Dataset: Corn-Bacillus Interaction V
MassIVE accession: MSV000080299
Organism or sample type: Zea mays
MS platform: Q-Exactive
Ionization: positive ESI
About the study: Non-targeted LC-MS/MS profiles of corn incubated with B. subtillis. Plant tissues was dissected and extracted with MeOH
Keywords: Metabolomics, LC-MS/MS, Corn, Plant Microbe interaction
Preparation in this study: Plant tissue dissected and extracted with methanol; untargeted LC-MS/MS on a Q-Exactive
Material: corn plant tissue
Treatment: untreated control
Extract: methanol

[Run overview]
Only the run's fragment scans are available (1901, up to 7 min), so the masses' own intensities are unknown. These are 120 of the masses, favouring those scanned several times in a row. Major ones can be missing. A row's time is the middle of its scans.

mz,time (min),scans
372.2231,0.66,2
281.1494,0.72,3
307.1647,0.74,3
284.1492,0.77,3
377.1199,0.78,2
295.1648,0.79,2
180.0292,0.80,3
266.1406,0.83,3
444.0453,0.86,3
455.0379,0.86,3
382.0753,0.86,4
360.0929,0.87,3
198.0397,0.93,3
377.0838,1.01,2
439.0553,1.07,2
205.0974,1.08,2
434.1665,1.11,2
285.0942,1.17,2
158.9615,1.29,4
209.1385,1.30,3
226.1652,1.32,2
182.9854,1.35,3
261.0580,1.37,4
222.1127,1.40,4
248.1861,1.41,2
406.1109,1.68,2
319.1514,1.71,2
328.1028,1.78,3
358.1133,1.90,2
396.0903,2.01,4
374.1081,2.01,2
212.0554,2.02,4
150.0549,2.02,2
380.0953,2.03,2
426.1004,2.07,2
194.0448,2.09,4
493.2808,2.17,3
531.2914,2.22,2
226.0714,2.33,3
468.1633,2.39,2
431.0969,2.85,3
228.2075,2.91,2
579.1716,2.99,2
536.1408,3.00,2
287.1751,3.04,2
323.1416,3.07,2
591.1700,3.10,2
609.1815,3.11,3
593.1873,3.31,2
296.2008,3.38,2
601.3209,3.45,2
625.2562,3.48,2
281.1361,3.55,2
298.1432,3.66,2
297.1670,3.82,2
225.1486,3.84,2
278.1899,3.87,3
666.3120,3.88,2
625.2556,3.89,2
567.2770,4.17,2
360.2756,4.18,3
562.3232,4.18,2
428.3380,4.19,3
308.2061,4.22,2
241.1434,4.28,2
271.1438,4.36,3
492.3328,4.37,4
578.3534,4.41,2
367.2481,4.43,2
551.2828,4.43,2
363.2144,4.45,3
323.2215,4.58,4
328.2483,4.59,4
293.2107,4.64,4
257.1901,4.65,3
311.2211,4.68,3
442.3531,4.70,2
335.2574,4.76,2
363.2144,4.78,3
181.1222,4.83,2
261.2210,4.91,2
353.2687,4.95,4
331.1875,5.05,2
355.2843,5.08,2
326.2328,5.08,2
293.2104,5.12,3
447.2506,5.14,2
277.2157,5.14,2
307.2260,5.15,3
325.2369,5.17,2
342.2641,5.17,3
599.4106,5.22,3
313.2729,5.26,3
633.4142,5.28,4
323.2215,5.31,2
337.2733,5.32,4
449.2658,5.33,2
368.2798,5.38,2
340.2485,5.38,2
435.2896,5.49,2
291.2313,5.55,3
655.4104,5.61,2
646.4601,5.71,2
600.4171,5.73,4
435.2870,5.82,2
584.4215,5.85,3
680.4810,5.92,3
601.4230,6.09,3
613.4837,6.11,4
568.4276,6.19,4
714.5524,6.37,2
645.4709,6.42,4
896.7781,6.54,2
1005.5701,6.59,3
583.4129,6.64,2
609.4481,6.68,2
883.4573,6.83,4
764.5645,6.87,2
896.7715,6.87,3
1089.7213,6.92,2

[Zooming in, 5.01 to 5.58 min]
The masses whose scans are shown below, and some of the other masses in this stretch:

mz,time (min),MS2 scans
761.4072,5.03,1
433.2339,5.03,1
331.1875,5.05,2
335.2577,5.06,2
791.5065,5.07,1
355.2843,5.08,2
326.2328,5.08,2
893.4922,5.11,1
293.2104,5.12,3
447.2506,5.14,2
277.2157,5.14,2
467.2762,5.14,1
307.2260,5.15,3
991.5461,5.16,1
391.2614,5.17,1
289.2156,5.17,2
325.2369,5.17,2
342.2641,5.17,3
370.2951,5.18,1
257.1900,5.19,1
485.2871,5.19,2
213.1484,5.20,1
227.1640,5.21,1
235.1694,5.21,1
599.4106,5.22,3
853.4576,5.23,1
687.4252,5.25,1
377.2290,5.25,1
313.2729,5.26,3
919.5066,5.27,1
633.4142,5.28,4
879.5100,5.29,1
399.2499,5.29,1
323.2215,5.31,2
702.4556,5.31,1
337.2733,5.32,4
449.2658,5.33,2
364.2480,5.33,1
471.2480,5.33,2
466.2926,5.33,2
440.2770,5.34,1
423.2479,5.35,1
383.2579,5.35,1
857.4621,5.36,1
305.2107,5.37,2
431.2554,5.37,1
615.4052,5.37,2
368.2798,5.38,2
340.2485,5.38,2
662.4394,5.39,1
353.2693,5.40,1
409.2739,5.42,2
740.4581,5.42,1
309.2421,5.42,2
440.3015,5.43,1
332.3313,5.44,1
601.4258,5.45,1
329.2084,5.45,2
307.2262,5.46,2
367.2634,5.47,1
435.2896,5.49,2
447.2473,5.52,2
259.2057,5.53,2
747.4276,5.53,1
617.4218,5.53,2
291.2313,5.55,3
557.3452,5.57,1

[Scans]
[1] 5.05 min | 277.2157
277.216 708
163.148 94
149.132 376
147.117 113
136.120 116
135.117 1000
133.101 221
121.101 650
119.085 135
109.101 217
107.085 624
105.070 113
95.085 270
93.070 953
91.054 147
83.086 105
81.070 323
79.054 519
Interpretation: Ion formula C18H29O2+; adduct and structure open.
Peak formulas, by exact mass:
  79.054 = C6H7+ loss of C12H22O2
  81.070 = C6H9+ loss of C12H20O2
  83.086 = C6H11+ loss of C12H18O2
  91.054 = C7H7+ loss of C11H22O2
  93.070 = C7H9+ loss of C11H20O2
  95.085 = C7H11+ loss of C11H18O2
  105.070 = C8H9+ loss of C10H20O2
  107.085 = C8H11+ loss of C10H18O2
  109.101 = C8H13+ loss of C10H16O2
  119.085 = C9H11+ loss of C9H18O2
  133.101 = C10H13+ loss of C8H16O2
  135.117 = C10H15+ loss of C8H14O2
  147.117 = C11H15+ loss of C7H14O2
  149.132 = C11H17+ loss of C7H12O2
  163.148 = C12H19+ loss of C6H10O2
  277.216 = C18H29O2+ precursor

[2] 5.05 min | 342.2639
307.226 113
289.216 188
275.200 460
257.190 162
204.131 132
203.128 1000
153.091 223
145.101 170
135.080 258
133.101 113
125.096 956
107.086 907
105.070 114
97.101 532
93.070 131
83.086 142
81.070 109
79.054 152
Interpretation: Likely formula C19H32O4 ([M+NH4]+, ion C19H36NO4+).
Peak formulas, by exact mass:
  79.054 = C6H7+
  81.070 = C6H9+
  83.086 = C6H11+
  93.070 = C7H9+
  97.101 = C7H13+
  105.070 = C8H9+
  107.086 = C8H11+
  125.096 = C8H13O+
  133.101 = C10H13+
  135.080 = C9H11O+
  145.101 = C11H13+
  153.091 = C9H13O2+ loss of C10H23NO2
  203.128 = C10H19O4+ loss of C9H17N
  257.190 = C18H25O+
  275.200 = C18H27O2+
  289.216 = C19H29O2+ loss of 2 H2O + NH3
  307.226 = C19H31O3+ loss of H2O + NH3

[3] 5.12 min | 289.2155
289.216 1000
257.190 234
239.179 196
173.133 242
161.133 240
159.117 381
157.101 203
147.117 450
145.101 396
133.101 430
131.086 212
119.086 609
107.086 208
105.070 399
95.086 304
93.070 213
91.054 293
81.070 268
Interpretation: Elutes with scan 2, and together they fit one molecule, C19H32O4, as [M+NH4]+ there and [M+H-2H2O]+ here. So this ion is probably C19H29O2+.
Peak formulas, by exact mass:
  81.070 = C6H9+
  91.054 = C7H7+ loss of C12H22O2
  93.070 = C7H9+ loss of C12H20O2
  95.086 = C7H11+ loss of C12H18O2
  105.070 = C8H9+ loss of C11H20O2
  107.086 = C8H11+ loss of C11H18O2
  119.086 = C9H11+ loss of C10H18O2
  131.086 = C10H11+ loss of C9H18O2
  133.101 = C10H13+ loss of C9H16O2
  145.101 = C11H13+ loss of C8H16O2
  147.117 = C11H15+ loss of C8H14O2
  157.101 = C12H13+ loss of C7H16O2
  159.117 = C12H15+ loss of C7H14O2
  161.133 = C12H17+ loss of C7H12O2
  173.133 = C13H17+ loss of C6H12O2
  239.179 = C18H23+
  257.190 = C18H25O+ loss of CH4O
  289.216 = C19H29O2+ precursor

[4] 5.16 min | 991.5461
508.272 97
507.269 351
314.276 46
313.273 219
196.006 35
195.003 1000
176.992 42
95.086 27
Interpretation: Ion formula C44H90NaO18P2+; adduct and structure open. Likely class: Glycerophospholipids.
Peak formulas, by exact mass:
  176.992 = C3H7NaO5P+
  195.003 = C3H9NaO6P+
  313.273 = C19H37O3+

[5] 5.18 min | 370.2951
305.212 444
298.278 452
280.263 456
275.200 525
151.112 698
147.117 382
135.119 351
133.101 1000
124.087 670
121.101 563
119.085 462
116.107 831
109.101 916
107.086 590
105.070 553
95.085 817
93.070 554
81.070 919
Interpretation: Ion formula C21H40NO4+; adduct and structure open.
Peak formulas, by exact mass:
  81.070 = C6H9+
  93.070 = C7H9+
  95.085 = C7H11+
  105.070 = C8H9+
  107.086 = C8H11+
  109.101 = C8H13+
  119.085 = C9H11+
  133.101 = C10H13+
  147.117 = C11H15+
  151.112 = C10H15O+
  275.200 = C18H27O2+
  280.263 = C18H34NO+ loss of C3H6O3

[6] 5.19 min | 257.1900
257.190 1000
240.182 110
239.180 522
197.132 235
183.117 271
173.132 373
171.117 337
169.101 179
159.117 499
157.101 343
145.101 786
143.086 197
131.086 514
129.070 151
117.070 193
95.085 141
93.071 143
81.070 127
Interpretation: Ion formula C18H25O+; adduct and structure open.
Peak formulas, by exact mass:
  81.070 = C6H9+ loss of C12H16O
  93.071 = C7H9+ loss of C11H16O
  95.085 = C7H11+ loss of C11H14O
  117.070 = C9H9+ loss of C9H16O
  129.070 = C10H9+ loss of C8H16O
  131.086 = C10H11+ loss of C8H14O
  143.086 = C11H11+ loss of C7H14O
  145.101 = C11H13+ loss of C7H12O
  157.101 = C12H13+ loss of C6H12O
  159.117 = C12H15+ loss of C6H10O
  169.101 = C13H13+ loss of C5H12O
  171.117 = C13H15+ loss of C5H10O
  173.132 = C13H17+ loss of C5H8O
  183.117 = C14H15+ loss of C4H10O
  197.132 = C15H17+ loss of C3H8O
  239.180 = C18H23+ loss of H2O
  257.190 = C18H25O+ precursor

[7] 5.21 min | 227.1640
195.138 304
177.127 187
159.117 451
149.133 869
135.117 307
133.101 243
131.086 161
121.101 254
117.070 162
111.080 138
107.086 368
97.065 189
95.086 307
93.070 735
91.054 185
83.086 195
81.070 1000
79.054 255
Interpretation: Ion formula C13H23O3+; adduct and structure open.
Peak formulas, by exact mass:
  79.054 = C6H7+ loss of C7H16O3
  81.070 = C6H9+ loss of C7H14O3
  83.086 = C6H11+ loss of C7H12O3
  91.054 = C7H7+
  93.070 = C7H9+ loss of C6H14O3
  95.086 = C7H11+ loss of C6H12O3
  97.065 = C6H9O+ loss of C7H14O2
  107.086 = C8H11+ loss of C5H12O3
  111.080 = C7H11O+ loss of C6H12O2
  117.070 = C9H9+
  131.086 = C10H11+
  133.101 = C10H13+
  135.117 = C10H15+ loss of C3H8O3
  149.133 = C11H17+ loss of C2H6O3
  159.117 = C12H15+
  177.127 = C12H17O+
  195.138 = C12H19O2+ loss of CH4O

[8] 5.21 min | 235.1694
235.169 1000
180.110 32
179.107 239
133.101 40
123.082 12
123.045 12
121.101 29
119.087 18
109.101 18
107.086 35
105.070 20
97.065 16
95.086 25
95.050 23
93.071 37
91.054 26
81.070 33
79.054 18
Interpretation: Ion formula C15H23O2+; adduct and structure open.
Peak formulas, by exact mass:
  79.054 = C6H7+ loss of C9H16O2
  81.070 = C6H9+ loss of C9H14O2
  91.054 = C7H7+ loss of C8H16O2
  93.071 = C7H9+ loss of C8H14O2
  95.050 = C6H7O+ loss of C9H16O
  95.086 = C7H11+ loss of C8H12O2
  97.065 = C6H9O+ loss of C9H14O
  105.070 = C8H9+ loss of C7H14O2
  107.086 = C8H11+ loss of C7H12O2
  109.101 = C8H13+ loss of C7H10O2
  133.101 = C10H13+ loss of C5H10O2
  179.107 = C11H15O2+ loss of C4H8
  235.169 = C15H23O2+ precursor

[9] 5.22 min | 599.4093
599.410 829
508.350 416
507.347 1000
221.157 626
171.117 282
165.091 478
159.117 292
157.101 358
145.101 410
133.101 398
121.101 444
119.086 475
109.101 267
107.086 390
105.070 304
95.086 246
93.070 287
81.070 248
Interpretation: Ion formula C40H55O4+; adduct and structure open. Likely class: Prenol lipids.
Peak formulas, by exact mass:
  81.070 = C6H9+
  93.070 = C7H9+
  95.086 = C7H11+
  105.070 = C8H9+
  107.086 = C8H11+
  109.101 = C8H13+
  119.086 = C9H11+
  133.101 = C10H13+
  145.101 = C11H13+
  157.101 = C12H13+
  159.117 = C12H15+
  165.091 = C10H13O2+
  171.117 = C13H15+
  507.347 = C33H47O4+ loss of C7H8
  599.410 = C40H55O4+ precursor

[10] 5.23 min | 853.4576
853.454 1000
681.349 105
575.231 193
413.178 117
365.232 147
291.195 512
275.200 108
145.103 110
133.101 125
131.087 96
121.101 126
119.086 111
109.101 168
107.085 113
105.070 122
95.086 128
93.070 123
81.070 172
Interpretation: Likely formula C42H70O16 ([M+Na]+, ion C42H70NaO16+). Another ion of the same compound would help confirm this.
Peak formulas, by exact mass:
  81.070 = C6H9+
  93.070 = C7H9+
  95.086 = C7H11+
  105.070 = C8H9+
  107.085 = C8H11+
  109.101 = C8H13+
  119.086 = C9H11+
  133.101 = C10H13+
  275.200 = C18H27O2+
  291.195 = C18H27O3+
  853.454 = C42H70NaO16+ precursor

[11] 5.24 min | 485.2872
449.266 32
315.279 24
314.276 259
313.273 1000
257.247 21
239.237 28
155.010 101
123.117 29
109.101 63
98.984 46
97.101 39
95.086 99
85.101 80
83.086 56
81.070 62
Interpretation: [M+H]+ of C22H45O9P. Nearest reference: LPG 16:0; the fit is partial. Compound class: lysophosphatidylglycerol.
Peak formulas, by exact mass:
  109.101 = C8H13+
  155.010 = C3H8O5P+
  239.237 = C16H31O+
  257.247 = C16H33O2+
  313.273 = C19H37O3+ loss of C3H9O6P
  449.266 = C22H42O7P+ loss of 2 H2O

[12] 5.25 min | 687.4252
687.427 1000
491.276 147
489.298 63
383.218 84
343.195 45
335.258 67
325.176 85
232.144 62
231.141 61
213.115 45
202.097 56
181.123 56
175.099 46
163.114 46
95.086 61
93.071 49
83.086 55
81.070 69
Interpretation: By mass alone: 95.086 C7H11+, 93.071 C7H9+, 83.086 C6H11+, 81.070 C6H9+.

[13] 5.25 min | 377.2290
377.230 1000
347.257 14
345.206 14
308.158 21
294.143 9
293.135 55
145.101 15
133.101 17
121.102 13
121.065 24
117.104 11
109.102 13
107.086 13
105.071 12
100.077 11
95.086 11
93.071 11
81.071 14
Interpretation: Likely formula C20H34O5 ([M+Na]+, ion C20H34NaO5+).
Peak formulas, by exact mass:
  81.071 = C6H9+
  93.071 = C7H9+
  95.086 = C7H11+
  105.071 = C8H9+
  107.086 = C8H11+
  109.102 = C8H13+
  121.065 = C8H9O+
  133.101 = C10H13+
  145.101 = C11H13+
  293.135 = C14H22NaO5+ loss of C6H12
  345.206 = C19H30NaO4+ loss of CH4O
  377.230 = C20H34NaO5+ precursor

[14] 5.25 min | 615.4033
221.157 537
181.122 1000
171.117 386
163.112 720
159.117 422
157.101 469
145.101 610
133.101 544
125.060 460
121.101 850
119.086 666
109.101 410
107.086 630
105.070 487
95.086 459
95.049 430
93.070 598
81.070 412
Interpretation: Ion formula probably C40H55O5+.
Peak formulas, by exact mass:
  81.070 = C6H9+
  93.070 = C7H9+
  95.049 = C6H7O+
  95.086 = C7H11+
  105.070 = C8H9+
  107.086 = C8H11+
  109.101 = C8H13+
  119.086 = C9H11+
  125.060 = C7H9O2+
  133.101 = C10H13+
  145.101 = C11H13+
  157.101 = C12H13+
  159.117 = C12H15+
  163.112 = C11H15O+
  171.117 = C13H15+
  181.122 = C11H17O2+

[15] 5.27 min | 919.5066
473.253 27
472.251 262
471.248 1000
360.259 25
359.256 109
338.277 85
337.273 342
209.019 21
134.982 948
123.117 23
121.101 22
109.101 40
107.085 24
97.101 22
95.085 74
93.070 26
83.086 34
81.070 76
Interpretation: Ion formula C44H82NaO14P2+; adduct and structure open.
Peak formulas, by exact mass:
  81.070 = C6H9+
  95.085 = C7H11+
  109.101 = C8H13+
  134.982 = CH5NaO4P+
  359.256 = C21H36NaO3+

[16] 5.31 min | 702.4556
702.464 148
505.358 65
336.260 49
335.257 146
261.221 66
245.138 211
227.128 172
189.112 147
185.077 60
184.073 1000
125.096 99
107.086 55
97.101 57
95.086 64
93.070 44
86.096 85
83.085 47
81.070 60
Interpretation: By mass alone: 107.086 C8H11+, 97.101 C7H13+, 95.086 C7H11+, 86.096 C5H12N+, 81.070 C6H9+.

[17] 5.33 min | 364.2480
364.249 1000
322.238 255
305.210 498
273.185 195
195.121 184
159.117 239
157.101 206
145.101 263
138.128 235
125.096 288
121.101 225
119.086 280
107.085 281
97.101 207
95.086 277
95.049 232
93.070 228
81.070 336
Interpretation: Ion formula C21H34NO4+; adduct and structure open.
Peak formulas, by exact mass:
  81.070 = C6H9+
  93.070 = C7H9+
  95.049 = C6H7O+
  95.086 = C7H11+
  97.101 = C7H13+
  107.085 = C8H11+
  119.086 = C9H11+
  125.096 = C8H13O+
  138.128 = C9H16N+
  145.101 = C11H13+
  157.101 = C12H13+
  159.117 = C12H15+
  273.185 = C18H25O2+ loss of C3H9NO2
  305.210 = C19H29O3+ loss of C2H5NO
  322.238 = C19H32NO3+ loss of C2H2O
  364.249 = C21H34NO4+ precursor

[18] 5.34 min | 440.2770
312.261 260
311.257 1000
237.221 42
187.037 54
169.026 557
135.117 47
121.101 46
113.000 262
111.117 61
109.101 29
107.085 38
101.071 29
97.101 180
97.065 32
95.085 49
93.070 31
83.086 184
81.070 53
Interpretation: Likely formula C20H39O7P ([M+NH4]+, ion C20H43NO7P+). Likely class: Glycerophospholipids.
Peak formulas, by exact mass:
  81.070 = C6H9+
  83.086 = C6H11+
  95.085 = C7H11+
  97.101 = C7H13+
  111.117 = C8H15+
  113.000 = CH6O4P+
  135.117 = C10H15+
  169.026 = C4H10O5P+
  187.037 = C4H12O6P+
  237.221 = C16H29O+
  311.257 = C19H35O3+
Ranked candidates for C20H39O7P [M+NH4]+:
  CCCCCCC=CCCCCCCCC(=O)OCC(O)COP(=O)(O)OC (in silico), p=19%
  other, p=81%

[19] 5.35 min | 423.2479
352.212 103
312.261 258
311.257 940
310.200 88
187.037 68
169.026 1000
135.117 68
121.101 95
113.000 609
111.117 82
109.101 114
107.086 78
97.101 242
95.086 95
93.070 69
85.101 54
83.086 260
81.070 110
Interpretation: Comes out with scan 18, and together they fit one molecule, C20H39O7P, as [M+NH4]+ there and [M+H]+ here. That would make the ion C20H40O7P+.
Peak formulas, by exact mass:
  81.070 = C6H9+
  83.086 = C6H11+
  85.101 = C6H13+
  93.070 = C7H9+
  95.086 = C7H11+
  97.101 = C7H13+
  107.086 = C8H11+
  109.101 = C8H13+
  111.117 = C8H15+
  113.000 = CH6O4P+
  135.117 = C10H15+
  169.026 = C4H10O5P+
  187.037 = C4H12O6P+
  311.257 = C19H35O3+ loss of CH5O4P
Ranked candidates for C20H39O7P [M+H]+:
  CCCCCCC=CCCCCCCCC(=O)OCC(O)COP(=O)(O)OC (in silico), p=18%
  other, p=82%

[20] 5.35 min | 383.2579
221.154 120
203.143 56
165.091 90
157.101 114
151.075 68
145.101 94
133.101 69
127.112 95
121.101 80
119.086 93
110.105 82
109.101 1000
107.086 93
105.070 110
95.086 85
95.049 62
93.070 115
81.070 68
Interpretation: Likely formula C25H34O3 ([M+H]+, ion C25H35O3+).
Peak formulas, by exact mass:
  81.070 = C6H9+
  93.070 = C7H9+
  95.049 = C6H7O+
  95.086 = C7H11+
  105.070 = C8H9+
  107.086 = C8H11+
  109.101 = C8H13+
  119.086 = C9H11+
  127.112 = C8H15O+
  133.101 = C10H13+
  145.101 = C11H13+
  151.075 = C9H11O2+
  157.101 = C12H13+
  165.091 = C10H13O2+
  203.143 = C14H19O+ loss of C11H16O2
  221.154 = C14H21O2+ loss of C11H14O

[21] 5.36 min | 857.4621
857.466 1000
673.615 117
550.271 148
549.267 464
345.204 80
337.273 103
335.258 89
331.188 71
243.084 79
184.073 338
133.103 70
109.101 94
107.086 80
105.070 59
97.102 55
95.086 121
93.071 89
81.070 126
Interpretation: By mass alone: 109.101 C8H13+, 107.086 C8H11+, 105.070 C8H9+, 97.102 C7H13+, 95.086 C7H11+, 93.071 C7H9+, 81.070 C6H9+.

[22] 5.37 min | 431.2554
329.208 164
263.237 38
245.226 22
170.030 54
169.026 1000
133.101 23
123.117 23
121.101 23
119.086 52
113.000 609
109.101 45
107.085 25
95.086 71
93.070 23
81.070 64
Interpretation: Ion formula C22H40O6P+; adduct and structure open. Another ion of the same compound would help confirm this.
Peak formulas, by exact mass:
  81.070 = C6H9+
  95.086 = C7H11+
  109.101 = C8H13+
  113.000 = CH6O4P+
  119.086 = C9H11+
  169.026 = C4H10O5P+
  329.208 = C14H34O6P+ loss of C8H6

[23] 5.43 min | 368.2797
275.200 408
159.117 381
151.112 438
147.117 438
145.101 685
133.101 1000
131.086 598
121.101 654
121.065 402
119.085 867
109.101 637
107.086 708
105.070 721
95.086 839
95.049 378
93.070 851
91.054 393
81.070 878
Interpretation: Likely formula C21H34O4 ([M+NH4]+, ion C21H38NO4+). Likely class: Prenol lipids.
Peak formulas, by exact mass:
  81.070 = C6H9+
  91.054 = C7H7+
  93.070 = C7H9+
  95.049 = C6H7O+
  95.086 = C7H11+
  105.070 = C8H9+
  107.086 = C8H11+
  109.101 = C8H13+
  119.085 = C9H11+
  121.065 = C8H9O+
  131.086 = C10H11+
  133.101 = C10H13+
  145.101 = C11H13+
  147.117 = C11H15+
  151.112 = C10H15O+
  159.117 = C12H15+
  275.200 = C18H27O2+

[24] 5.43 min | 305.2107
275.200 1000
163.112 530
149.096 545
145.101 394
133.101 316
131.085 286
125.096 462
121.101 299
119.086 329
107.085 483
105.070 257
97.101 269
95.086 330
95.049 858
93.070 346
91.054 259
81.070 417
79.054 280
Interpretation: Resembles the [M+H-2H2O]+ spectrum of FA 18:2;O3 (m/z 293.2111); the precursor differs by +C. That gives C19H29O3+. The link is tentative.
Peak formulas, by exact mass:
  79.054 = C6H7+
  81.070 = C6H9+
  91.054 = C7H7+
  93.070 = C7H9+
  95.049 = C6H7O+
  95.086 = C7H11+
  97.101 = C7H13+
  105.070 = C8H9+
  107.085 = C8H11+ loss of C11H18O3
  119.086 = C9H11+ loss of C10H18O3
  125.096 = C8H13O+ loss of C11H16O2
  131.085 = C10H11+ loss of C9H18O3
  133.101 = C10H13+ loss of C9H16O3
  145.101 = C11H13+ loss of C8H16O3
  149.096 = C10H13O+ loss of C9H16O2
  163.112 = C11H15O+ loss of C8H14O2
  275.200 = C18H27O2+ loss of CH2O

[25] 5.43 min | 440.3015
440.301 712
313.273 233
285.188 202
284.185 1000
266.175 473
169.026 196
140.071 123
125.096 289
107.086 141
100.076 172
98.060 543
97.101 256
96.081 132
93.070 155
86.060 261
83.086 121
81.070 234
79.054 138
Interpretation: Formula C24H41NO6 ([M+H]+), rings plus double bonds: 5. No structure assigned.
Peak formulas, by exact mass:
  79.054 = C6H7+
  81.070 = C6H9+
  83.086 = C6H11+
  86.060 = C4H8NO+
  93.070 = C7H9+
  96.081 = C6H10N+
  97.101 = C7H13+
  98.060 = C5H8NO+
  100.076 = C5H10NO+
  107.086 = C8H11+
  125.096 = C8H13O+
  140.071 = C7H10NO2+
  266.175 = C15H24NO3+ loss of C9H18O3
  284.185 = C15H26NO4+ loss of C9H16O2
  313.273 = C19H37O3+ loss of C5H5NO3
  440.301 = C24H42NO6+ precursor

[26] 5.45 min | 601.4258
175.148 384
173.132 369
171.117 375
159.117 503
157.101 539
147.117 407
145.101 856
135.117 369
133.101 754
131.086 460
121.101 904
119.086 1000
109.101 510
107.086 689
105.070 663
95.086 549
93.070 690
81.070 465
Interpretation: Ion formula C40H57O4+; adduct and structure open. Likely class: Prenol lipids.
Peak formulas, by exact mass:
  81.070 = C6H9+
  93.070 = C7H9+
  95.086 = C7H11+
  105.070 = C8H9+
  107.086 = C8H11+
  109.101 = C8H13+
  119.086 = C9H11+
  131.086 = C10H11+
  133.101 = C10H13+
  135.117 = C10H15+
  145.101 = C11H13+
  147.117 = C11H15+
  157.101 = C12H13+
  159.117 = C12H15+
  171.117 = C13H15+
  173.132 = C13H17+
  175.148 = C13H19+

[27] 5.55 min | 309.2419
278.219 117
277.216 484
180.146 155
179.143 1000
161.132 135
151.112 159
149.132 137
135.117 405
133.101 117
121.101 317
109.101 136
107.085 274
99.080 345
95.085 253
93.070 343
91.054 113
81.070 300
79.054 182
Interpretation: Tentatively the lipid FA 18:3;O methyl ester (C19H32O3, [M+H]+).
Peak formulas, by exact mass:
  79.054 = C6H7+
  81.070 = C6H9+
  91.054 = C7H7+
  93.070 = C7H9+
  95.085 = C7H11+
  99.080 = C6H11O+
  107.085 = C8H11+
  109.101 = C8H13+
  133.101 = C10H13+ loss of C9H20O3
  135.117 = C10H15+ loss of C9H18O3
  149.132 = C11H17+ loss of C8H16O3
  151.112 = C10H15O+ loss of C9H18O2
  161.132 = C12H17+ loss of C7H16O3
  179.143 = C12H19O+ loss of C7H14O2
  277.216 = C18H29O2+ loss of CH4O

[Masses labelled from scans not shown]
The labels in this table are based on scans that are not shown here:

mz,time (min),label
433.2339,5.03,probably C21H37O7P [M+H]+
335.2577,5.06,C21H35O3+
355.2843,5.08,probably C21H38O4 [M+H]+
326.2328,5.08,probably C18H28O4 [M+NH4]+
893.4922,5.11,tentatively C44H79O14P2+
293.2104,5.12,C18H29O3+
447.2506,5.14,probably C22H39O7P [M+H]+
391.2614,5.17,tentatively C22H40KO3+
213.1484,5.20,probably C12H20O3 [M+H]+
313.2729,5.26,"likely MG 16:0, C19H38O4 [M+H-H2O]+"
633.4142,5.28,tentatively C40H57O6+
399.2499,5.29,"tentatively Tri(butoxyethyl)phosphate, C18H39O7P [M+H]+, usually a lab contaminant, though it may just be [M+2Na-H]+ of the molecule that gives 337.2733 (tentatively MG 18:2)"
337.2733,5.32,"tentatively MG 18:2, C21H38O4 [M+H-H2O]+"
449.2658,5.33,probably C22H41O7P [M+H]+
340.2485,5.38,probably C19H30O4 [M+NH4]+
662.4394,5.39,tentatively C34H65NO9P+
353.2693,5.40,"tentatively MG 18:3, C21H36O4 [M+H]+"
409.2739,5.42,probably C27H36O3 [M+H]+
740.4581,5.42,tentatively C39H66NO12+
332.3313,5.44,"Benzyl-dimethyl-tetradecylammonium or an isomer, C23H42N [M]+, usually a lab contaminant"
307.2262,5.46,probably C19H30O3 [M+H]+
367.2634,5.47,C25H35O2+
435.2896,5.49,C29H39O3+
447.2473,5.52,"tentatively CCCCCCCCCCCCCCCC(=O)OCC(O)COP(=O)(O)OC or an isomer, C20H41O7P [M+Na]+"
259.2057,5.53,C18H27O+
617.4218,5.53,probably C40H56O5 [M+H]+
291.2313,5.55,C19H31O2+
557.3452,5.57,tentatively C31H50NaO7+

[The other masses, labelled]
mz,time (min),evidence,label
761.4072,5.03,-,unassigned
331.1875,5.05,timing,probably [M+Na]+ of the molecule that gives 326.2328 (C18H28O4)
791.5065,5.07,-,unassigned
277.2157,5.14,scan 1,C18H29O2+
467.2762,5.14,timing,probably [M+H-H2O]+ of the molecule that gives 485.2871 (tentatively LPG 16:0 or an isomer)
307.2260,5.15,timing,probably [M+H-H2O]+ of the molecule that gives 342.2641 (C19H32O4)
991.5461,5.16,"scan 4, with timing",probably [2M+Na]+ of the molecule that gives 485.2871 (tentatively LPG 16:0 or an isomer)
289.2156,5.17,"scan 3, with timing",probably [M+H-2H2O]+ of the molecule that gives 342.2641 (C19H32O4)
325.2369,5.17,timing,probably [M+H]+ of the molecule that gives 342.2641 (C19H32O4)
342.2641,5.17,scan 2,probably C19H32O4 [M+NH4]+
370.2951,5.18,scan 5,C21H40NO4+
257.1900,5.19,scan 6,C18H25O+
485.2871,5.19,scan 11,"tentatively LPG 16:0 or an isomer, C22H45O9P [M+H]+"
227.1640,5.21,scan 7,C13H23O3+
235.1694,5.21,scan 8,C15H23O2+
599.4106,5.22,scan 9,C40H55O4+
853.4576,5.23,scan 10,probably C42H70O16 [M+Na]+
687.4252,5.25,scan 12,unassigned
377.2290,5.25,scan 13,probably C20H34O5 [M+Na]+
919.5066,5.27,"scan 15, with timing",probably [2M+Na]+ of the molecule that gives 449.2658 (C22H41O7P)
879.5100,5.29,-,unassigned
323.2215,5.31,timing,probably [M+H]+ of the molecule that gives 340.2485 (C19H30O4)
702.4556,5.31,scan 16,unassigned
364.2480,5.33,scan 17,C21H34NO4+
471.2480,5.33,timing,probably [M+Na]+ of the molecule that gives 449.2658 (C22H41O7P)
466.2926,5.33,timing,probably [M+NH4]+ of the molecule that gives 449.2658 (C22H41O7P)
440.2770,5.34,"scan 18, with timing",probably [M+NH4]+ of the molecule that gives 423.2479 (C20H39O7P)
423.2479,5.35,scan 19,probably C20H39O7P [M+H]+
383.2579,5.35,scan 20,probably C25H34O3 [M+H]+
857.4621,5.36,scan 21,unassigned
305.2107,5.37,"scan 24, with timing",probably [M+H-H2O]+ of the molecule that gives 340.2485 (C19H30O4)
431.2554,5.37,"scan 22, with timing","probably C22H40O6P+, though it may just be [M+Na]+ of the molecule that gives 409.2739 (C27H36O3)"
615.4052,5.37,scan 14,tentatively C40H55O5+
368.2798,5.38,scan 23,probably C21H34O4 [M+NH4]+
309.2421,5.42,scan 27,"tentatively FA 18:3;O methyl ester, C19H32O3 [M+H]+"
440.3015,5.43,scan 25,probably C24H41NO6 [M+H]+
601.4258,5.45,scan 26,C40H57O4+
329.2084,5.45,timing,probably [M+Na]+ of the molecule that gives 307.2262 (C19H30O3)
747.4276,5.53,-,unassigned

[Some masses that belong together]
- At 5.08 min, 2 masses probably come from one molecule, C18H28O4: 326.2328 [M+NH4]+ and 331.1875 [M+Na]+.
- At 5.17 min, 4 masses probably come from one molecule, C19H32O4: 342.2641 [M+NH4]+, 325.2369 [M+H]+, 307.2260 [M+H-H2O]+ and 289.2156 [M+H-2H2O]+.
- At 5.19 min, 3 masses probably come from one molecule, tentatively LPG 16:0 or an isomer (C22H45O9P): 485.2871 [M+H]+, 467.2762 [M+H-H2O]+ and 991.5461 [2M+Na]+.
- At 5.33 min, 4 masses probably come from one molecule, C22H41O7P: 449.2658 [M+H]+, 471.2480 [M+Na]+, 466.2926 [M+NH4]+ and 919.5066 [2M+Na]+.
- At 5.35 min, 2 masses probably come from one molecule, C20H39O7P: 423.2479 [M+H]+ and 440.2770 [M+NH4]+.
- At 5.38 min, 3 masses probably come from one molecule, C19H30O4: 340.2485 [M+NH4]+, 323.2215 [M+H]+ and 305.2107 [M+H-H2O]+.
- At 5.46 min, 2 masses probably come from one molecule, C19H30O3: 307.2262 [M+H]+ and 329.2084 [M+Na]+.